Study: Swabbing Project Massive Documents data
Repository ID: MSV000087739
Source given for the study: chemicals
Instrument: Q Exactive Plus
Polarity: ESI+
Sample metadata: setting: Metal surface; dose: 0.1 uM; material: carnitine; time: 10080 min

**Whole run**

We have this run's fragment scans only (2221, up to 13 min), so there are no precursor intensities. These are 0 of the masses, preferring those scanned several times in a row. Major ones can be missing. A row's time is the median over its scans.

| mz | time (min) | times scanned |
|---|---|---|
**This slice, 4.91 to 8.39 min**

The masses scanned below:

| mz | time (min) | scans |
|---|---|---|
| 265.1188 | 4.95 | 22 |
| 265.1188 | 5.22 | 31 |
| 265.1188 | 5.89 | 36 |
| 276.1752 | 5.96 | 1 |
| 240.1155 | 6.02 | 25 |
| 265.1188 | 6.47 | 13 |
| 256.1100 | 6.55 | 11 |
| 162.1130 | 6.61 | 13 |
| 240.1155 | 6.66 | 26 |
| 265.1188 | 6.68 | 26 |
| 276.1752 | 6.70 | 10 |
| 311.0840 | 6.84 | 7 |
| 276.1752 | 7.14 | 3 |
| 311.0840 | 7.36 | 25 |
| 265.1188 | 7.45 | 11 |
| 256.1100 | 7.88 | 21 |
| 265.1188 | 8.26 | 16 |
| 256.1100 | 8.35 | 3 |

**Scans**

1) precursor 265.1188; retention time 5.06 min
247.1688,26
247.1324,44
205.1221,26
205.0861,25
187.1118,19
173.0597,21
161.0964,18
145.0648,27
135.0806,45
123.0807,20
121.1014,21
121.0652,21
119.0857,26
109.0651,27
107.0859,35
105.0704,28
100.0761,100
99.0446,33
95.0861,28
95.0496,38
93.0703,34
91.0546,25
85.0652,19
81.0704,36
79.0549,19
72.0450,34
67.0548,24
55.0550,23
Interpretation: Likely formula C13H16N2O4 ([M+H]+, ion C13H17N2O4+).
Peak formulas, by exact mass: 55.0550 C4H7+; 67.0548 C5H7+ (loss of C8H10N2O4); 72.0450 C3H6NO+ (loss of C10H11NO3); 79.0549 C6H7+ (loss of C7H10N2O4); 81.0704 C6H9+ (loss of C7H8N2O4); 85.0652 C5H9O+ (loss of C8H8N2O3); 91.0546 C7H7+ (loss of C6H10N2O4); 93.0703 C7H9+ (loss of C6H8N2O4); 95.0496 C6H7O+ (loss of C7H10N2O3); 95.0861 C7H11+ (loss of C6H6N2O4); 99.0446 C5H7O2+ (loss of C8H10N2O2); 100.0761 C5H10NO+ (loss of C8H7NO3); 105.0704 C8H9+ (loss of C5H8N2O4); 107.0859 C8H11+ (loss of C5H6N2O4); 109.0651 C7H9O+ (loss of C6H8N2O3); 119.0857 C9H11+ (loss of C4H6N2O4); 121.0652 C8H9O+ (loss of C5H8N2O3); 123.0807 C8H11O+ (loss of C5H6N2O3); 135.0806 C9H11O+ (loss of C4H6N2O3); 145.0648 C10H9O+ (loss of C3H8N2O3); 161.0964 C11H13O+ (loss of C2H4N2O3); 173.0597 C11H9O2+ (loss of C2H8N2O2); 205.0861 C12H13O3+ (loss of CH4N2O)

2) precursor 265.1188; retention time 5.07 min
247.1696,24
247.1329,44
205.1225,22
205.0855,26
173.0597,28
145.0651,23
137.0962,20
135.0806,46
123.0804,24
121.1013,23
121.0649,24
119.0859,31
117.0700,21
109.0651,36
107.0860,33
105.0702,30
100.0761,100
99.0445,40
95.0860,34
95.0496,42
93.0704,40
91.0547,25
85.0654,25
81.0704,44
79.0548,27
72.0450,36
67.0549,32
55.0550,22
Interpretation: Likely formula C13H16N2O4 ([M+H]+, ion C13H17N2O4+).
Peak formulas, by exact mass: 55.0550 C4H7+; 67.0549 C5H7+ (loss of C8H10N2O4); 72.0450 C3H6NO+ (loss of C10H11NO3); 79.0548 C6H7+ (loss of C7H10N2O4); 81.0704 C6H9+ (loss of C7H8N2O4); 85.0654 C5H9O+ (loss of C8H8N2O3); 91.0547 C7H7+ (loss of C6H10N2O4); 93.0704 C7H9+ (loss of C6H8N2O4); 95.0496 C6H7O+ (loss of C7H10N2O3); 95.0860 C7H11+ (loss of C6H6N2O4); 99.0445 C5H7O2+ (loss of C8H10N2O2); 100.0761 C5H10NO+ (loss of C8H7NO3); 105.0702 C8H9+ (loss of C5H8N2O4); 107.0860 C8H11+ (loss of C5H6N2O4); 109.0651 C7H9O+ (loss of C6H8N2O3); 117.0700 C9H9+ (loss of C4H8N2O4); 119.0859 C9H11+ (loss of C4H6N2O4); 121.0649 C8H9O+ (loss of C5H8N2O3); 123.0804 C8H11O+ (loss of C5H6N2O3); 135.0806 C9H11O+ (loss of C4H6N2O3); 137.0962 C9H13O+ (loss of C4H4N2O3); 145.0651 C10H9O+ (loss of C3H8N2O3); 173.0597 C11H9O2+ (loss of C2H8N2O2); 205.0855 C12H13O3+ (loss of CH4N2O)

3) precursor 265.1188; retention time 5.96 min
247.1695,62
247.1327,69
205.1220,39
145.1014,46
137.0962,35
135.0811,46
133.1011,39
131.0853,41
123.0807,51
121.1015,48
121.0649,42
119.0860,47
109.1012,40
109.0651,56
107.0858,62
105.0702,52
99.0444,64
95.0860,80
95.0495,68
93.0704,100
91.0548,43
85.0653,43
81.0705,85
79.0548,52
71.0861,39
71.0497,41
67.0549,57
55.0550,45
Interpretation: Best ion formula, uncertain: C13H17N2O4+. This scan alone may not settle the call.
Chance of each structure for C13H16N2O4 [M+H]+: Phenylacetylglutamine, NC(=O)CCC(NC(=O)Cc1ccccc1)C(=O)O 0.18; not listed 0.82
Peak formulas, by exact mass: 55.0550 C4H7+; 67.0549 C5H7+ (loss of C8H10N2O4); 71.0497 C4H7O+ (loss of C9H10N2O3); 71.0861 C5H11+ (loss of C8H6N2O4); 79.0548 C6H7+ (loss of C7H10N2O4); 81.0705 C6H9+ (loss of C7H8N2O4); 85.0653 C5H9O+ (loss of C8H8N2O3); 91.0548 C7H7+ (loss of C6H10N2O4); 93.0704 C7H9+ (loss of C6H8N2O4); 95.0495 C6H7O+ (loss of C7H10N2O3); 95.0860 C7H11+ (loss of C6H6N2O4); 99.0444 C5H7O2+ (loss of C8H10N2O2); 105.0702 C8H9+ (loss of C5H8N2O4); 107.0858 C8H11+ (loss of C5H6N2O4); 109.0651 C7H9O+ (loss of C6H8N2O3); 109.1012 C8H13+ (loss of C5H4N2O4); 119.0860 C9H11+ (loss of C4H6N2O4); 121.0649 C8H9O+ (loss of C5H8N2O3); 123.0807 C8H11O+ (loss of C5H6N2O3); 131.0853 C10H11+ (loss of C3H6N2O4); 133.1011 C10H13+ (loss of C3H4N2O4); 135.0811 C9H11O+ (loss of C4H6N2O3); 137.0962 C9H13O+ (loss of C4H4N2O3); 145.1014 C11H13+ (loss of C2H4N2O4)

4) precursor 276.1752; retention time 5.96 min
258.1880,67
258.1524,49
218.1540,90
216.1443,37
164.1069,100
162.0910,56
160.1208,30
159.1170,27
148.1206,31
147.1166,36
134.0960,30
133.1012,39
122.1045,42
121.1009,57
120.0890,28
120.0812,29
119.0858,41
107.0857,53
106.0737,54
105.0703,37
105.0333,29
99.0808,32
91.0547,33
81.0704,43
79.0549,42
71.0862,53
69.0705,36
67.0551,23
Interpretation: Ion formula C20H22N+; adduct and structure open. This scan alone may not settle the call.

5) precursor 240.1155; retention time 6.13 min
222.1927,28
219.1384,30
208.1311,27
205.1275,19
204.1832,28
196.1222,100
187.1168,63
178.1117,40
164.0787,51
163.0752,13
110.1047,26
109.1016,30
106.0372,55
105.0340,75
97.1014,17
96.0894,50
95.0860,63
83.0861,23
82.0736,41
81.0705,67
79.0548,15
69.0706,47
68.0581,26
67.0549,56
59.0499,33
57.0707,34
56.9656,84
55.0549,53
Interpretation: Fragments with one fitting formula: 109.1016 C8H13+, 97.1014 C7H13+, 95.0860 C7H11+, 83.0861 C6H11+, 81.0705 C6H9+, 79.0548 C6H7+, 69.0706 C5H9+, 67.0549 C5H7+, 59.0499 C3H7O+, 57.0707 C4H9+, 55.0549 C4H7+. Formula: undetermined. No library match.

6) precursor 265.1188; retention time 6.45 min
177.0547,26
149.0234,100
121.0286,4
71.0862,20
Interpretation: Ion formula C13H17N2O4+; adduct and structure open.
Peak formulas, by exact mass: 71.0862 C5H11+ (loss of C8H6N2O4); 149.0234 C8H5O3+ (loss of C5H12N2O); 177.0547 C10H9O3+ (loss of C3H8N2O)

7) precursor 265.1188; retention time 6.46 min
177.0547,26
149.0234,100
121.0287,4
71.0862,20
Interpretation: Ion formula C13H17N2O4+; adduct and structure open.
Peak formulas, by exact mass: 71.0862 C5H11+ (loss of C8H6N2O4); 149.0234 C8H5O3+ (loss of C5H12N2O); 177.0547 C10H9O3+ (loss of C3H8N2O)

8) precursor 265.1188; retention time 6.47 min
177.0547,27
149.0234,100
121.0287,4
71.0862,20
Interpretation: Ion formula C13H17N2O4+; adduct and structure open.
Peak formulas, by exact mass: 71.0862 C5H11+ (loss of C8H6N2O4); 149.0234 C8H5O3+ (loss of C5H12N2O); 177.0547 C10H9O3+ (loss of C3H8N2O)

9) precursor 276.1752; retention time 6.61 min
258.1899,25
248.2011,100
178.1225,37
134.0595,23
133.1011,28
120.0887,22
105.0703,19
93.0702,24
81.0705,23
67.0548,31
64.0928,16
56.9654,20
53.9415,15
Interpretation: Best ion formula, uncertain: C20H22N+. This scan alone may not settle the call.

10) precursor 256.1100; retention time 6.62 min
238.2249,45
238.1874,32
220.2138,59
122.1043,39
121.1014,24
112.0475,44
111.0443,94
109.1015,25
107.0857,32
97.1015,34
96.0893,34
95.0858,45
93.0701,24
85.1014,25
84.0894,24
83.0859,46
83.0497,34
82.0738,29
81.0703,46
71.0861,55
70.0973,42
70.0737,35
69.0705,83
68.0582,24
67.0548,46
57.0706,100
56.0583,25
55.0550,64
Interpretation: Likely formula C13H18ClNO2 ([M+H]+, ion C13H19ClNO2+). This scan alone may not settle the call.
Peak formulas, by exact mass: 55.0550 C4H7+; 57.0706 C4H9+ (loss of C9H10ClNO2); 67.0548 C5H7+ (loss of C8H12ClNO2); 69.0705 C5H9+ (loss of C8H10ClNO2); 71.0861 C5H11+ (loss of C8H8ClNO2); 81.0703 C6H9+ (loss of C7H10ClNO2); 83.0497 C5H7O+ (loss of C8H12ClNO); 83.0859 C6H11+ (loss of C7H8ClNO2); 85.1014 C6H13+ (loss of C7H6ClNO2); 93.0701 C7H9+ (loss of C6H10ClNO2); 95.0858 C7H11+ (loss of C6H8ClNO2); 97.1015 C7H13+ (loss of C6H6ClNO2); 107.0857 C8H11+ (loss of C5H8ClNO2); 109.1015 C8H13+ (loss of C5H6ClNO2); 111.0443 C6H7O2+ (loss of C7H12ClN)

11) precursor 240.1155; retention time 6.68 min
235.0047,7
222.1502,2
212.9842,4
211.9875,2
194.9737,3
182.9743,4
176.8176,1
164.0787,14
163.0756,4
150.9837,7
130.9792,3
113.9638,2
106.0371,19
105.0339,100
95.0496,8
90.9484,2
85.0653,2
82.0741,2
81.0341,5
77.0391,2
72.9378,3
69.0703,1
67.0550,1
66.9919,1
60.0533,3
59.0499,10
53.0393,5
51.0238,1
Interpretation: Best ion formula, uncertain: C13H19ClNO+.
Peak formulas, by exact mass: 53.0393 C4H5+ (loss of C9H14ClNO); 59.0499 C3H7O+ (loss of C10H12ClN); 81.0341 C5H5O+ (loss of C8H14ClN); 95.0496 C6H7O+ (loss of C7H12ClN); 105.0339 C7H5O+ (loss of C6H14ClN)

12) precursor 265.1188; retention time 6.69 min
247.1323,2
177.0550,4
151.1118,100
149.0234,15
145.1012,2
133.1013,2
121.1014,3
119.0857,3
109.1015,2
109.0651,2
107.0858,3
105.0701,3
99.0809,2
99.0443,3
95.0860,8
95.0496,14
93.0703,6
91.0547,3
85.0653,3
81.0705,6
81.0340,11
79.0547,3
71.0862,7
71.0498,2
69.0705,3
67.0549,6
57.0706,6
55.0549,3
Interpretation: Ion formula C13H17N2O4+; adduct and structure open. This scan alone may not settle the call.
Peak formulas, by exact mass: 57.0706 C4H9+; 67.0549 C5H7+ (loss of C8H10N2O4); 71.0862 C5H11+ (loss of C8H6N2O4); 81.0340 C5H5O+ (loss of C8H12N2O3); 81.0705 C6H9+ (loss of C7H8N2O4); 93.0703 C7H9+ (loss of C6H8N2O4); 95.0496 C6H7O+ (loss of C7H10N2O3); 95.0860 C7H11+ (loss of C6H6N2O4); 149.0234 C8H5O3+ (loss of C5H12N2O); 151.1118 C10H15O+ (loss of C3H2N2O3)

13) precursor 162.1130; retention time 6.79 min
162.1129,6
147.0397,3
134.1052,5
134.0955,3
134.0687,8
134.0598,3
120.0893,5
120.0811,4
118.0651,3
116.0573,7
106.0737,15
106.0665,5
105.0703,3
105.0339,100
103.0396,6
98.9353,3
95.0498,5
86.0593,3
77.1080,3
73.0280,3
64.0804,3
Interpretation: Best ion formula, uncertain: C7H16NO3+. Some main peaks are unassigned, so the spectrum may be mixed.

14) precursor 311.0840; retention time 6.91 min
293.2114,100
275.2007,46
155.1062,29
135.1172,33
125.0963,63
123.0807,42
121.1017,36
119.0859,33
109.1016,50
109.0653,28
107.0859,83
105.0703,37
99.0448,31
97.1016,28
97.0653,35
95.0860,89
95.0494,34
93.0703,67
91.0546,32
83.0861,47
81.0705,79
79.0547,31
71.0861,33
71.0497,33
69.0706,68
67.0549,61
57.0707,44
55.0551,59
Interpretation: Fragments with one fitting formula: 119.0859 C9H11+, 109.1016 C8H13+, 107.0859 C8H11+, 105.0703 C8H9+, 99.0448 C5H7O2+, 97.1016 C7H13+, 95.0860 C7H11+, 93.0703 C7H9+, 91.0546 C7H7+, 83.0861 C6H11+, 81.0705 C6H9+, 79.0547 C6H7+, 71.0861 C5H11+, 71.0497 C4H7O+, 69.0706 C5H9+, 67.0549 C5H7+, 57.0707 C4H9+, 55.0551 C4H7+. Commonly read as 91.0546 (benzyl or tropylium), though other structures fit. Formula: undetermined. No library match.

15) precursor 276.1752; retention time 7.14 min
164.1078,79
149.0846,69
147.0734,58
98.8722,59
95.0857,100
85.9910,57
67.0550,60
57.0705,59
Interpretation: Best ion formula, uncertain: C20H22N+. This scan alone may not settle the call.

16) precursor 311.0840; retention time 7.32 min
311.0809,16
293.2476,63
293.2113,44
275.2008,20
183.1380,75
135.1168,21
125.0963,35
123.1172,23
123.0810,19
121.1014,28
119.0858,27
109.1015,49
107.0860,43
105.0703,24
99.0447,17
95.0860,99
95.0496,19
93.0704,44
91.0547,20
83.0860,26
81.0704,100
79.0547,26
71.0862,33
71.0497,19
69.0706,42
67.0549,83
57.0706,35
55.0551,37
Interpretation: Ranked ion formulas (unconfirmed): C18H16O3P+, score 0.55; C19H16ClO2+, score 0.16. Top candidate: [M+H]+ of C18H15O3P. If C18H16O3P+: assigned product ions: 119.0858 C9H11+, 107.0860 C8H11+, 105.0703 C8H9+, 93.0704 C7H9+, 91.0547 C7H7+, 81.0704 C6H9+, 79.0547 C6H7+, 69.0706 C5H9+, 67.0549 C5H7+, 57.0706 C4H9+, 55.0551 C4H7+. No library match.

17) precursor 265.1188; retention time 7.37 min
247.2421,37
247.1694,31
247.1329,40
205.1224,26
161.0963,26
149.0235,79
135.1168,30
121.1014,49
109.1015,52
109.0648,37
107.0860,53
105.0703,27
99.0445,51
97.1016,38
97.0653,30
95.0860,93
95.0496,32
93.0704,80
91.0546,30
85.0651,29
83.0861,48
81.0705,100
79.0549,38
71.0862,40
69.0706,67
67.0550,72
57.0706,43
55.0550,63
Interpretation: Ion formula C13H17N2O4+; adduct and structure open. This scan alone may not settle the call.
Peak formulas, by exact mass: 55.0550 C4H7+; 57.0706 C4H9+; 67.0550 C5H7+ (loss of C8H10N2O4); 69.0706 C5H9+ (loss of C8H8N2O4); 71.0862 C5H11+ (loss of C8H6N2O4); 79.0549 C6H7+ (loss of C7H10N2O4); 81.0705 C6H9+ (loss of C7H8N2O4); 83.0861 C6H11+ (loss of C7H6N2O4); 85.0651 C5H9O+ (loss of C8H8N2O3); 91.0546 C7H7+ (loss of C6H10N2O4); 93.0704 C7H9+ (loss of C6H8N2O4); 95.0496 C6H7O+ (loss of C7H10N2O3); 95.0860 C7H11+ (loss of C6H6N2O4); 97.0653 C6H9O+ (loss of C7H8N2O3); 97.1016 C7H13+ (loss of C6H4N2O4); 99.0445 C5H7O2+ (loss of C8H10N2O2); 105.0703 C8H9+ (loss of C5H8N2O4); 107.0860 C8H11+ (loss of C5H6N2O4); 109.0648 C7H9O+ (loss of C6H8N2O3); 109.1015 C8H13+ (loss of C5H4N2O4); 135.1168 C10H15+ (loss of C3H2N2O4); 149.0235 C8H5O3+ (loss of C5H12N2O); 161.0963 C11H13O+ (loss of C2H4N2O3)

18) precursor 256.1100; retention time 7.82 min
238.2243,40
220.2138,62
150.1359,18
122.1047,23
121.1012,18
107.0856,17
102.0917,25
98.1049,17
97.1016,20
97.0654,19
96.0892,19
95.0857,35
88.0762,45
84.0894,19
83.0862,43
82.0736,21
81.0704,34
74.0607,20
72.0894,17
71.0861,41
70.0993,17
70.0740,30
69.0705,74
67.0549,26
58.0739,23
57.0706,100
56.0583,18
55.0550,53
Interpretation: Likely formula C13H18ClNO2 ([M+H]+, ion C13H19ClNO2+). This scan alone may not settle the call.
Peak formulas, by exact mass: 55.0550 C4H7+; 57.0706 C4H9+ (loss of C9H10ClNO2); 67.0549 C5H7+ (loss of C8H12ClNO2); 69.0705 C5H9+ (loss of C8H10ClNO2); 71.0861 C5H11+ (loss of C8H8ClNO2); 74.0607 C3H8NO+ (loss of C10H11ClO); 81.0704 C6H9+ (loss of C7H10ClNO2); 83.0862 C6H11+ (loss of C7H8ClNO2); 88.0762 C4H10NO+ (loss of C9H9ClO); 95.0857 C7H11+ (loss of C6H8ClNO2); 97.0654 C6H9O+ (loss of C7H10ClNO); 97.1016 C7H13+ (loss of C6H6ClNO2); 102.0917 C5H12NO+ (loss of C8H7ClO); 107.0856 C8H11+ (loss of C5H8ClNO2)

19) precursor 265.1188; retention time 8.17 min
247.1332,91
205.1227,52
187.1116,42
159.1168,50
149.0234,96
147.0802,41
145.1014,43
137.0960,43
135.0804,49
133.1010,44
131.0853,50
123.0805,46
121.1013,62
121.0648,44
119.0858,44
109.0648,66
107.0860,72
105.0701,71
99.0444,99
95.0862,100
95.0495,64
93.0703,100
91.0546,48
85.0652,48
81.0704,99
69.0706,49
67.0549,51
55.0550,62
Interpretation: [M+H]+ of C13H16N2O4, probably Phenylacetylglutamine, NC(=O)CCC(NC(=O)Cc1ccccc1)C(=O)O. This scan alone may not settle the call.
Chance of each structure for C13H16N2O4 [M+H]+: Phenylacetylglutamine, NC(=O)CCC(NC(=O)Cc1ccccc1)C(=O)O 0.74; not listed 0.26
Peak formulas, by exact mass: 55.0550 C4H7+; 67.0549 C5H7+ (loss of C8H10N2O4); 69.0706 C5H9+ (loss of C8H8N2O4); 81.0704 C6H9+ (loss of C7H8N2O4); 85.0652 C5H9O+ (loss of C8H8N2O3); 91.0546 C7H7+ benzyl/tropylium; 93.0703 C7H9+ from *Cc1ccccc1; 95.0495 C6H7O+ (loss of C7H10N2O3); 95.0862 C7H11+ (loss of C6H6N2O4); 99.0444 C5H7O2+ (loss of C8H10N2O2); 105.0701 C8H9+ (loss of C5H8N2O4); 107.0860 C8H11+ (loss of C5H6N2O4); 109.0648 C7H9O+ (loss of C6H8N2O3); 119.0858 C9H11+ (loss of C4H6N2O4); 121.0648 C8H9O+ from *C(=O)Cc1ccccc1; 123.0805 C8H11O+ (loss of C5H6N2O3); 131.0853 C10H11+ (loss of C3H6N2O4); 133.1010 C10H13+ (loss of C3H4N2O4); 135.0804 C9H11O+ (loss of C4H6N2O3); 137.0960 C9H13O+ (loss of C4H4N2O3); 145.1014 C11H13+ (loss of C2H4N2O4); 147.0802 C10H11O+ (loss of C3H6N2O3); 149.0234 C8H5O3+ (loss of C5H12N2O); 159.1168 C12H15+ (loss of CH2N2O4)

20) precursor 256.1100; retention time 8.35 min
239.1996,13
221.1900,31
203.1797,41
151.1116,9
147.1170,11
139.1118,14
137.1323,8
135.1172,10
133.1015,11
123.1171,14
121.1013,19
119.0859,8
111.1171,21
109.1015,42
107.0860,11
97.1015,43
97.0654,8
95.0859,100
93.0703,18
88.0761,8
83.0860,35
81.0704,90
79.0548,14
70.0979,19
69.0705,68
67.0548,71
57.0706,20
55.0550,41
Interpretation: Best ion formula, uncertain: C13H19ClNO2+. This scan alone may not settle the call.
Peak formulas, by exact mass: 55.0550 C4H7+; 57.0706 C4H9+ (loss of C9H10ClNO2); 67.0548 C5H7+ (loss of C8H12ClNO2); 69.0705 C5H9+ (loss of C8H10ClNO2); 79.0548 C6H7+ (loss of C7H12ClNO2); 81.0704 C6H9+ (loss of C7H10ClNO2); 83.0860 C6H11+ (loss of C7H8ClNO2); 88.0761 C4H10NO+ (loss of C9H9ClO); 93.0703 C7H9+ (loss of C6H10ClNO2); 95.0859 C7H11+ (loss of C6H8ClNO2); 97.0654 C6H9O+ (loss of C7H10ClNO); 97.1015 C7H13+ (loss of C6H6ClNO2); 107.0860 C8H11+ (loss of C5H8ClNO2); 109.1015 C8H13+ (loss of C5H6ClNO2); 111.1171 C8H15+ (loss of C5H4ClNO2); 119.0859 C9H11+ (loss of C4H8ClNO2); 123.1171 C9H15+ (loss of C4H4ClNO2); 133.1015 C10H13+ (loss of C3H6ClNO2); 135.1172 C10H15+ (loss of C3H4ClNO2); 137.1323 C10H17+ (loss of C3H2ClNO2); 139.1118 C9H15O+ (loss of C4H4ClNO); 147.1170 C11H15+ (loss of C2H4ClNO2); 151.1116 C10H15O+ (loss of C3H4ClNO)

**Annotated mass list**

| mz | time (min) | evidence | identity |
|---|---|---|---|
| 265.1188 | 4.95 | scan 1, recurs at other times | probably C13H16N2O4 [M+H]+ (perhaps background, or a peak's tail) |
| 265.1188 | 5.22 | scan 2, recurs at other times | probably C13H16N2O4 [M+H]+ (perhaps background, or a peak's tail) |
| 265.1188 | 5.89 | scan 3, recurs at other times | tentatively C13H17N2O4+ (perhaps background, or a peak's tail) |
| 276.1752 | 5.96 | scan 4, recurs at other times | probably C20H22N+ (perhaps background, or a peak's tail) |
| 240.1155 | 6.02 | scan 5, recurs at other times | unknown (perhaps background, or a peak's tail) |
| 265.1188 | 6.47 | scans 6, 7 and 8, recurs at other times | C13H17N2O4+ (perhaps background, or a peak's tail) |
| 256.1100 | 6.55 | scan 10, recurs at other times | probably C13H18ClNO2 [M+H]+ (perhaps background, or a peak's tail) |
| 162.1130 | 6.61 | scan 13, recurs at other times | tentatively C7H16NO3+ (the spectrum may be mixed) (perhaps background, or a peak's tail) |
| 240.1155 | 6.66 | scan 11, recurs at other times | tentatively C13H19ClNO+ (perhaps background, or a peak's tail) |
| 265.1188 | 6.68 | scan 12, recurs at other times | probably C13H17N2O4+ (perhaps background, or a peak's tail) |
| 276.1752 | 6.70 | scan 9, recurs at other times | tentatively C20H22N+ (perhaps background, or a peak's tail) |
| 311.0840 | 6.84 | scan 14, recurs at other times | unknown (perhaps background, or a peak's tail) |
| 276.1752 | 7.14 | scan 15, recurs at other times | tentatively C20H22N+ (perhaps background, or a peak's tail) |
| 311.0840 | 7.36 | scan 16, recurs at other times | unknown (perhaps background, or a peak's tail) |
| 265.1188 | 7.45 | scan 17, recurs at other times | probably C13H17N2O4+ (perhaps background, or a peak's tail) |
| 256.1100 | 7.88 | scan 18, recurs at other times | probably C13H18ClNO2 [M+H]+ (perhaps background, or a peak's tail) |
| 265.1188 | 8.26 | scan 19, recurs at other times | likely Phenylacetylglutamine, C13H16N2O4 [M+H]+ (perhaps background, or a peak's tail) |
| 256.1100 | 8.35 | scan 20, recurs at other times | tentatively C13H19ClNO2+ (perhaps background, or a peak's tail) |